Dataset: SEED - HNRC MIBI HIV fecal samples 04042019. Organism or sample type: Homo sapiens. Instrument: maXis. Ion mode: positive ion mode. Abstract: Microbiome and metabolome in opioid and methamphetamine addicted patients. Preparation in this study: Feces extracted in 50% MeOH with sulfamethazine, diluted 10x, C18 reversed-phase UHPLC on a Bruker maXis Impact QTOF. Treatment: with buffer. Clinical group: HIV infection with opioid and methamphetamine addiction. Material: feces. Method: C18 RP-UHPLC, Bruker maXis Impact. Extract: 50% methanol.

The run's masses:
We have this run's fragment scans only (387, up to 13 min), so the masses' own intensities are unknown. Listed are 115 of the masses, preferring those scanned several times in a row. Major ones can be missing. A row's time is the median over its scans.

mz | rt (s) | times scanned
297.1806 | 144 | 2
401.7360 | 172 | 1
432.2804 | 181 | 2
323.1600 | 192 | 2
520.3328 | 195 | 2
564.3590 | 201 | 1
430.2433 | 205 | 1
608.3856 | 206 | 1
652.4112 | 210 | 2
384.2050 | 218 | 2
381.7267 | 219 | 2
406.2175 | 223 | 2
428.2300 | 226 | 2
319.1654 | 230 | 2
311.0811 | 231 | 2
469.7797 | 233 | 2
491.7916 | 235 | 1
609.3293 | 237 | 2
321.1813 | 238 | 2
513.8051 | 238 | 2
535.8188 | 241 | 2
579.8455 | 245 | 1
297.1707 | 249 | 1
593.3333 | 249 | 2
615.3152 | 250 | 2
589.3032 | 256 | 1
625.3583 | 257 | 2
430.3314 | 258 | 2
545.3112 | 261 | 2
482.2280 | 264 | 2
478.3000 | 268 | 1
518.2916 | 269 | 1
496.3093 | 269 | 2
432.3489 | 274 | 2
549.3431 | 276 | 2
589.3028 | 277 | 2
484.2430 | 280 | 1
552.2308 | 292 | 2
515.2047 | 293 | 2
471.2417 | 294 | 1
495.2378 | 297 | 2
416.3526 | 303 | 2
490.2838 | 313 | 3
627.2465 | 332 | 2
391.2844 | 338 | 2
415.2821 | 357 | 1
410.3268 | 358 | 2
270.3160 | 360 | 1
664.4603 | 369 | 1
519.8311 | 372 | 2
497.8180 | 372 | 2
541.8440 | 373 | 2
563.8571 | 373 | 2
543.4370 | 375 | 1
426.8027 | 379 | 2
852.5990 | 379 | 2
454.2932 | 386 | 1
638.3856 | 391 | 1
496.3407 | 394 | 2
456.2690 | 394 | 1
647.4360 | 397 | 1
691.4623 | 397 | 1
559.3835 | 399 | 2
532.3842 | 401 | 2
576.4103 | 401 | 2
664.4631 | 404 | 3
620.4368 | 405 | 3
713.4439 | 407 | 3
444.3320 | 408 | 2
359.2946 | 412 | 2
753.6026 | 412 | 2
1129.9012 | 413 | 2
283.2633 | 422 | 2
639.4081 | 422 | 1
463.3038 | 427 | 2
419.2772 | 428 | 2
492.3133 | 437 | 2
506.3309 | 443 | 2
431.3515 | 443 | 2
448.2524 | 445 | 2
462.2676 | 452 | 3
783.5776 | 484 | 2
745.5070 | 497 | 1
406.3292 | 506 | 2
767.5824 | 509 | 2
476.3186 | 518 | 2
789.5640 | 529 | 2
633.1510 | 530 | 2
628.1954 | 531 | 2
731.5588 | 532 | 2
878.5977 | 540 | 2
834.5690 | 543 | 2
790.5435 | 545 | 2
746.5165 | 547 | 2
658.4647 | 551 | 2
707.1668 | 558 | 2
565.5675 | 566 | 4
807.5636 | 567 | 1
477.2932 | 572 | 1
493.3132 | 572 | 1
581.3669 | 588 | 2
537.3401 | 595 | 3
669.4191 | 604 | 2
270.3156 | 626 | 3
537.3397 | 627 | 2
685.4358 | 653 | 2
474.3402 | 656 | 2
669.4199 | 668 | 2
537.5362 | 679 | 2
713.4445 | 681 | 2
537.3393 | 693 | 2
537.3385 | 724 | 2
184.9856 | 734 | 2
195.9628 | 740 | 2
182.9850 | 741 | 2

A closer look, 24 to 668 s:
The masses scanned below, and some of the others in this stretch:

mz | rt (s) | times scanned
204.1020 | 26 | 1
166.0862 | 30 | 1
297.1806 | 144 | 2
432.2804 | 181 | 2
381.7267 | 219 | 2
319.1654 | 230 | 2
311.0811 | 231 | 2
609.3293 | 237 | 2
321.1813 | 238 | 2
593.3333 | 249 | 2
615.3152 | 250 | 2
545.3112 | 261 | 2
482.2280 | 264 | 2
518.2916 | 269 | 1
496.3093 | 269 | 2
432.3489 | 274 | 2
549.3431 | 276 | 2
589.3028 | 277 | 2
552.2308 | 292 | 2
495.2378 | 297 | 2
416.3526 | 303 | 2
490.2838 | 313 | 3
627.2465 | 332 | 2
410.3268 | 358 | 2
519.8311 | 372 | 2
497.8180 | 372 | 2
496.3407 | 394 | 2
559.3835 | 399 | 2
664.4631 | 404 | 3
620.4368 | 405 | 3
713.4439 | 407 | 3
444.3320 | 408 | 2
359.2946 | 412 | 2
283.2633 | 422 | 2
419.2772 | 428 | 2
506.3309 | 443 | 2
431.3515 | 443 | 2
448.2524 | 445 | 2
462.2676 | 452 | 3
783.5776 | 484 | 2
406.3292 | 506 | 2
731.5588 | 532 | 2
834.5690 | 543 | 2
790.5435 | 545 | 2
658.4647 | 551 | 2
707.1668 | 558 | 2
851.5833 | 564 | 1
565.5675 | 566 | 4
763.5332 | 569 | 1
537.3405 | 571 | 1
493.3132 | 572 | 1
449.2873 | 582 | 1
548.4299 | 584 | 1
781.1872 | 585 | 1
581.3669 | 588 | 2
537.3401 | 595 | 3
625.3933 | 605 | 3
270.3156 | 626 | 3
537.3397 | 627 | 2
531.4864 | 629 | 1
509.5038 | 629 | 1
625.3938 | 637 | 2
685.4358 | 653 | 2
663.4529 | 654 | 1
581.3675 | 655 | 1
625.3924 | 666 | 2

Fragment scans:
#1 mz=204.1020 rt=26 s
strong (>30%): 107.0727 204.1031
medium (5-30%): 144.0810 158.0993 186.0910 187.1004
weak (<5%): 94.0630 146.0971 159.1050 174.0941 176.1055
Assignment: The ion is C12H14NO2+. Estimated probability 0.99.
Peak assignments:
107.0727 = C7H9N+•
144.0810 = C10H10N+ loss of C2H4O2
146.0971 = C10H12N+ loss of C2H2O2
186.0910 = C12H12NO+ loss of H2O
187.1004 = C12H13NO+•
204.1031 = precursor
Structure candidates for C12H13NO2 [M+H]+, most likely first:
Cc1ccc(Cc2ccc(CO)o2)cn1 (in silico) (11%)
other (89%)

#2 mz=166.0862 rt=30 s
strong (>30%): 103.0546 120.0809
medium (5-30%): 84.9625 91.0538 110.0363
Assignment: Likely formula C9H11NO2 ([M+H]+, ion C9H12NO2+). Estimated probability 0.93.
Peak assignments:
91.0538 = C7H7+ loss of C2H5NO2
103.0546 = C8H7+ loss of CH5NO2
110.0363 = C6H6O2+•
120.0809 = C8H10N+ loss of CH2O2
Structure candidates for C9H11NO2 [M+H]+, most likely first:
Phenylalanine, NC(Cc1ccccc1)C(=O)O (44%)
other (56%)

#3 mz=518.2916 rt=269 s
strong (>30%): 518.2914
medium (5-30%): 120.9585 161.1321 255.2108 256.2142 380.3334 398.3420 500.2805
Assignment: Likely formula C27H45NO5S ([M+Na]+, ion C27H45NNaO5S+). Estimated probability 0.92. Likely class: Steroids and steroid derivatives. Another ion of the same compound would help confirm this.
Peak assignments:
120.9585 = C2HO4S+
161.1321 = C12H17+
255.2108 = C19H27+
500.2805 = C27H43NNaO4S+ loss of H2O
518.2914 = precursor

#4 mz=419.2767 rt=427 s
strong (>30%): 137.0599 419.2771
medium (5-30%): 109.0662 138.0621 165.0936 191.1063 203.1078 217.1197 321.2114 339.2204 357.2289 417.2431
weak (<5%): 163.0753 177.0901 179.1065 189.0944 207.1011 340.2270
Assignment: Likely formula C23H40O5 ([M+Na]+, ion C23H40NaO5+). Another ion of the same compound would help confirm this. Estimated probability 0.91.
Peak assignments:
137.0599 = C8H9O2+
163.0753 = C10H11O2+
179.1065 = C11H15O2+
191.1063 = C12H15O2+
203.1078 = C13H15O2+
207.1011 = C12H15O3+
217.1197 = C12H18NaO2+
419.2771 = precursor

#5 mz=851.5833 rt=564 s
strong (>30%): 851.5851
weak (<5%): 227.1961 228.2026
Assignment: Tentative composition C46H84NaO12+. Another ion of the same compound would help confirm this.

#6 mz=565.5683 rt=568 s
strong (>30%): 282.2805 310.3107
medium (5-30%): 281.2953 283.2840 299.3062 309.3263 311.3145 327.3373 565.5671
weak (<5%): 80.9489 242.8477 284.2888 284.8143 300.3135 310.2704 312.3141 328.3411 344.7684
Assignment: Likely N-[2-(hexadecanoylamino)ethyl]octadecanamide, CCCCCCCCCCCCCCCCCC(=O)NCCNC(=O)CCCCCCCCCCCCCCC or a close isomer (C36H72N2O2, [M+H]+). Estimated probability 0.73. Likely class: Fatty Acyls.
Peak assignments:
281.2953 = C18H37N2+
282.2805 = C18H36NO+
299.3062 = C18H39N2O+
309.3263 = C20H41N2+
310.3107 = C20H40NO+
327.3373 = C20H43N2O+
565.5671 = precursor

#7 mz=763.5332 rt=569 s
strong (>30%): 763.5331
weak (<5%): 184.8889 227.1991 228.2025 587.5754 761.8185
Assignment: Tentative composition C42H76NaO10+.

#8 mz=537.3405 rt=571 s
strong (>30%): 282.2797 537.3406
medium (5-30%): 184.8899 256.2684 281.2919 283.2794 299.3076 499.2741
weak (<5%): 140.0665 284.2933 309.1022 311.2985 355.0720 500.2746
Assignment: Tentative composition C28H50NaO8+. Another ion of the same compound would help confirm this.

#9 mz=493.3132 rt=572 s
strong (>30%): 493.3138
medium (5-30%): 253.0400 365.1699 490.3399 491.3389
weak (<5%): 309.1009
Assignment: Tentative composition C26H46NaO7+. Another ion of the same compound would help confirm this.

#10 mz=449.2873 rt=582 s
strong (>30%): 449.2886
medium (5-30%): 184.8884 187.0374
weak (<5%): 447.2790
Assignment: Tentative composition C24H42NaO6+. Another ion of the same compound would help confirm this.

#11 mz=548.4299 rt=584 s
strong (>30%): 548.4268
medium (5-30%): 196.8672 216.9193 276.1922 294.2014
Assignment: Tentative composition C31H59NNaO5+. Another ion of the same compound would help confirm this.

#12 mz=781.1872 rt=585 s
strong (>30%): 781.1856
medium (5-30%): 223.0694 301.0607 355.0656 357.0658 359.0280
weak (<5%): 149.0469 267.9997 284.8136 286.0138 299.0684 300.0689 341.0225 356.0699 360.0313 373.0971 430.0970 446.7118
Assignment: Reads as siloxane background ion. This scan alone may not settle the call. Estimated probability 0.93.

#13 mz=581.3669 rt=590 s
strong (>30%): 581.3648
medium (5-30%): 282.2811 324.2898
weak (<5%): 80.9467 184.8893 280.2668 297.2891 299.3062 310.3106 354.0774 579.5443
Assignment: Tentative composition C30H54NaO9+. Another ion of the same compound would help confirm this.

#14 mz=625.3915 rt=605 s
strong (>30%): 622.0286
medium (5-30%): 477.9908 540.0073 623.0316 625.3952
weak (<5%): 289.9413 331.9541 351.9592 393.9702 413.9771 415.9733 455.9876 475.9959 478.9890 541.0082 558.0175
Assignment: Tentative composition C32H58NaO10+. Another ion of the same compound would help confirm this. Some main peaks are unassigned, so the spectrum may be mixed.

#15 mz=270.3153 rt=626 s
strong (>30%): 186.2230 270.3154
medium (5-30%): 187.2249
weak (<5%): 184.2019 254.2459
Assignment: The ion is C18H40N+. Estimated probability 0.98. Likely class: Organonitrogen compounds. This scan alone may not settle the call.
Peak assignments:
186.2230 = C12H28N+ loss of C6H12
270.3154 = precursor

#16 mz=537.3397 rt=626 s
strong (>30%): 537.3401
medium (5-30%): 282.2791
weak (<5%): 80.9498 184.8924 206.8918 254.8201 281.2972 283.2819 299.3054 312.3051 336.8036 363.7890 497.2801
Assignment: Tentative composition C28H50NaO8+. Another ion of the same compound would help confirm this.

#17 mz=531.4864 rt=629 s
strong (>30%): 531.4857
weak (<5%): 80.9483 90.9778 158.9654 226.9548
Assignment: The ion is C32H64N2NaO2+. Another ion of the same compound would help confirm this.

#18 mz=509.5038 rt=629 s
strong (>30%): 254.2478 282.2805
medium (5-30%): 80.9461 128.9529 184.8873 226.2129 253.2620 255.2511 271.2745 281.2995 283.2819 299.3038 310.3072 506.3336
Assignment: Ranked ion formulas (unconfirmed): C32H65N2O2+, score 0.47. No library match.

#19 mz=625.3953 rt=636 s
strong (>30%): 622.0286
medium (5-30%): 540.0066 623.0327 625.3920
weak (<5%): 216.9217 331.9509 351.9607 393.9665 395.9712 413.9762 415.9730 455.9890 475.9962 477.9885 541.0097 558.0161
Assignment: Tentative composition C34H57O10+. This spectrum alone may not be enough to confirm it. Some main peaks are unassigned, so the spectrum may be mixed.

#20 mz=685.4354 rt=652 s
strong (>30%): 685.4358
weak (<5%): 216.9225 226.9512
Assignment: The ion is C42H63NaO4P+. Another ion of the same compound would help confirm this.

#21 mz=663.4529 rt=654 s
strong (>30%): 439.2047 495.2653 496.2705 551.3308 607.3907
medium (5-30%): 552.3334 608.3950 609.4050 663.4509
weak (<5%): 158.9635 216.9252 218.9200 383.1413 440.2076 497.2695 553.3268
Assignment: C42H63O4P, seen as [M+H]+. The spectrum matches Tris(2,4-di-tert-butylphenyl)phosphate, C(C)(C)(C)c1cc(C(C)(C)C)ccc1OP(=O)(Oc1ccc(C(C)(C)C)cc1C(C)(C)C)Oc1ccc(C(C)(C)C)cc1C(C)(C)C (MSI level 2). Compound class: Organic acids and derivatives / Organic phosphoric acids and derivatives.
Peak assignments:
383.1413 = C22H24O4P+
439.2047 = C26H32O4P+
495.2653 = C30H40O4P+
551.3308 = C34H48O4P+
607.3907 = C38H56O4P+ loss of C4H8
663.4509 = precursor

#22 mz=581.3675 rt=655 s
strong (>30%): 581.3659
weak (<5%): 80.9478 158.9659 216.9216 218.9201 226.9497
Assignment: Tentative composition C30H54NaO9+. Another ion of the same compound would help confirm this.

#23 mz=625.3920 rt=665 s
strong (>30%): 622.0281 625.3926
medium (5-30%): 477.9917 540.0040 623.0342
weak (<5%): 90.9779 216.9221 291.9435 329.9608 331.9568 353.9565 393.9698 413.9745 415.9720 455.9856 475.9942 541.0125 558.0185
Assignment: The ion is C32H58NaO10+. Another ion of the same compound would help confirm this. Some main peaks are unassigned, so the spectrum may be mixed.

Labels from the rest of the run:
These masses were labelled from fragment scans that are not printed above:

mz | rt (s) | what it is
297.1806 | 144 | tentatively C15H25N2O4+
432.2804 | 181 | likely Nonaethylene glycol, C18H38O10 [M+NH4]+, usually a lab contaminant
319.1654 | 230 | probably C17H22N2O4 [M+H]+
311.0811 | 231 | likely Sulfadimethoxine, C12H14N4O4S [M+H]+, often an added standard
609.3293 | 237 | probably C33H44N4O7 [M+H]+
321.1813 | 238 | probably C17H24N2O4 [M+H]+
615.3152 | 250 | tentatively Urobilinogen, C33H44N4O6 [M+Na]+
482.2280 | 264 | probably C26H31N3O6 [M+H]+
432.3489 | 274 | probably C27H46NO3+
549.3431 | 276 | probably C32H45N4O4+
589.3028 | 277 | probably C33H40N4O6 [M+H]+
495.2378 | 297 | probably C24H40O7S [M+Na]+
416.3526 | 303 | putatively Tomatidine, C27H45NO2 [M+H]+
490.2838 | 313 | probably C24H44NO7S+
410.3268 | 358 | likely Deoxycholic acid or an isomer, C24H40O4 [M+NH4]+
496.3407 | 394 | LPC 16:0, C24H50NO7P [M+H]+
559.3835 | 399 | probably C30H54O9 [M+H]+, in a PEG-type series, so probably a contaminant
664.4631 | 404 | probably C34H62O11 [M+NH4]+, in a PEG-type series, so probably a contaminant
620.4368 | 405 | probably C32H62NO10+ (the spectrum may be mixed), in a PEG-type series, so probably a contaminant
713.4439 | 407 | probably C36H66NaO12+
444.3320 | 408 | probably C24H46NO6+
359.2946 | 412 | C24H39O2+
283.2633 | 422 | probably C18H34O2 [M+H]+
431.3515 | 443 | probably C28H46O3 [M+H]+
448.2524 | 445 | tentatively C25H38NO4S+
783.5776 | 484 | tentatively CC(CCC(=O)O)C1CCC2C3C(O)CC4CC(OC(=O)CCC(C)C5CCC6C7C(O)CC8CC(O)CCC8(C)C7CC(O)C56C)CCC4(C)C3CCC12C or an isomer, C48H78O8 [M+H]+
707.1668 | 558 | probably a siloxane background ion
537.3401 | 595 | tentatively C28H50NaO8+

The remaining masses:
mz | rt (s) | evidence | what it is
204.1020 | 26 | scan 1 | C12H14NO2+
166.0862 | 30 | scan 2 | probably C9H11NO2 [M+H]+
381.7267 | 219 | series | likely a PEG-type polymer or detergent, in a series with steps of C2H4O
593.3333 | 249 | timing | probably [M+H]+ of the molecule that gives 615.3152 (tentatively Urobilinogen)
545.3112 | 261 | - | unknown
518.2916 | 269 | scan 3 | probably C27H45NO5S [M+Na]+
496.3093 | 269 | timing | probably [M+H]+ of the molecule that gives 518.2916 (C27H45NO5S)
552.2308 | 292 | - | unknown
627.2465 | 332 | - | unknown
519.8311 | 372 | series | likely a PEG-type polymer or detergent, in a series with steps of C2H4O
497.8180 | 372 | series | likely a PEG-type polymer or detergent, in a series with steps of C2H4O
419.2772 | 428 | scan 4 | probably C23H40O5 [M+Na]+
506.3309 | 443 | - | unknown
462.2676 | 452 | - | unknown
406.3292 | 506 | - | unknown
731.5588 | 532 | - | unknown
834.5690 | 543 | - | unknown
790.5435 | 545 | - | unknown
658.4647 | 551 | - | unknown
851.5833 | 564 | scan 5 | tentatively C46H84NaO12+
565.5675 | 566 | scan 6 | likely N-[2-(hexadecanoylamino)ethyl]octadecanamide or an isomer, C36H72N2O2 [M+H]+, usually a lab contaminant
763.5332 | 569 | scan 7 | tentatively C42H76NaO10+
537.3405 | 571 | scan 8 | tentatively C28H50NaO8+
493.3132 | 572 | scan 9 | tentatively C26H46NaO7+
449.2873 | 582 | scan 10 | tentatively C24H42NaO6+
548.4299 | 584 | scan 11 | tentatively C31H59NNaO5+
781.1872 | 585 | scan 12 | probably a siloxane background ion
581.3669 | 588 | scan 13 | tentatively C30H54NaO9+
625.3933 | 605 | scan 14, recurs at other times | tentatively C32H58NaO10+ (the spectrum may be mixed) (perhaps background, or a peak's tail)
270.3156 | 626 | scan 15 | probably C18H40N+
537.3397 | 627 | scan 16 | tentatively C28H50NaO8+
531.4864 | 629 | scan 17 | probably C32H64N2NaO2+
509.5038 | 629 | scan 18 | unknown
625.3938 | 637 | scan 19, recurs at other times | tentatively C34H57O10+ (the spectrum may be mixed) (perhaps background, or a peak's tail)
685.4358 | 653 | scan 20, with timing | probably [M+Na]+ of the molecule that gives 663.4529 (putatively Tris(2,4-di-tert-butylphenyl)phosphate), usually a lab contaminant
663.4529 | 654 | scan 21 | putatively Tris(2,4-di-tert-butylphenyl)phosphate, C42H63O4P [M+H]+, usually a lab contaminant
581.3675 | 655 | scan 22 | tentatively C30H54NaO9+
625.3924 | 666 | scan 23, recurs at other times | probably C32H58NaO10+ (the spectrum may be mixed) (perhaps background, or a peak's tail)

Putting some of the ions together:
- At 250 s, 2 masses probably come from one molecule, tentatively Urobilinogen (C33H44N4O6): 615.3152 [M+Na]+ and 593.3333 [M+H]+.
- At 269 s, 2 masses probably come from one molecule, C27H45NO5S: 518.2916 [M+Na]+ and 496.3093 [M+H]+.
- At 654 s, 2 masses probably come from one molecule, putatively Tris(2,4-di-tert-butylphenyl)phosphate (C42H63O4P), usually a lab contaminant: 663.4529 [M+H]+ and 685.4358 [M+Na]+.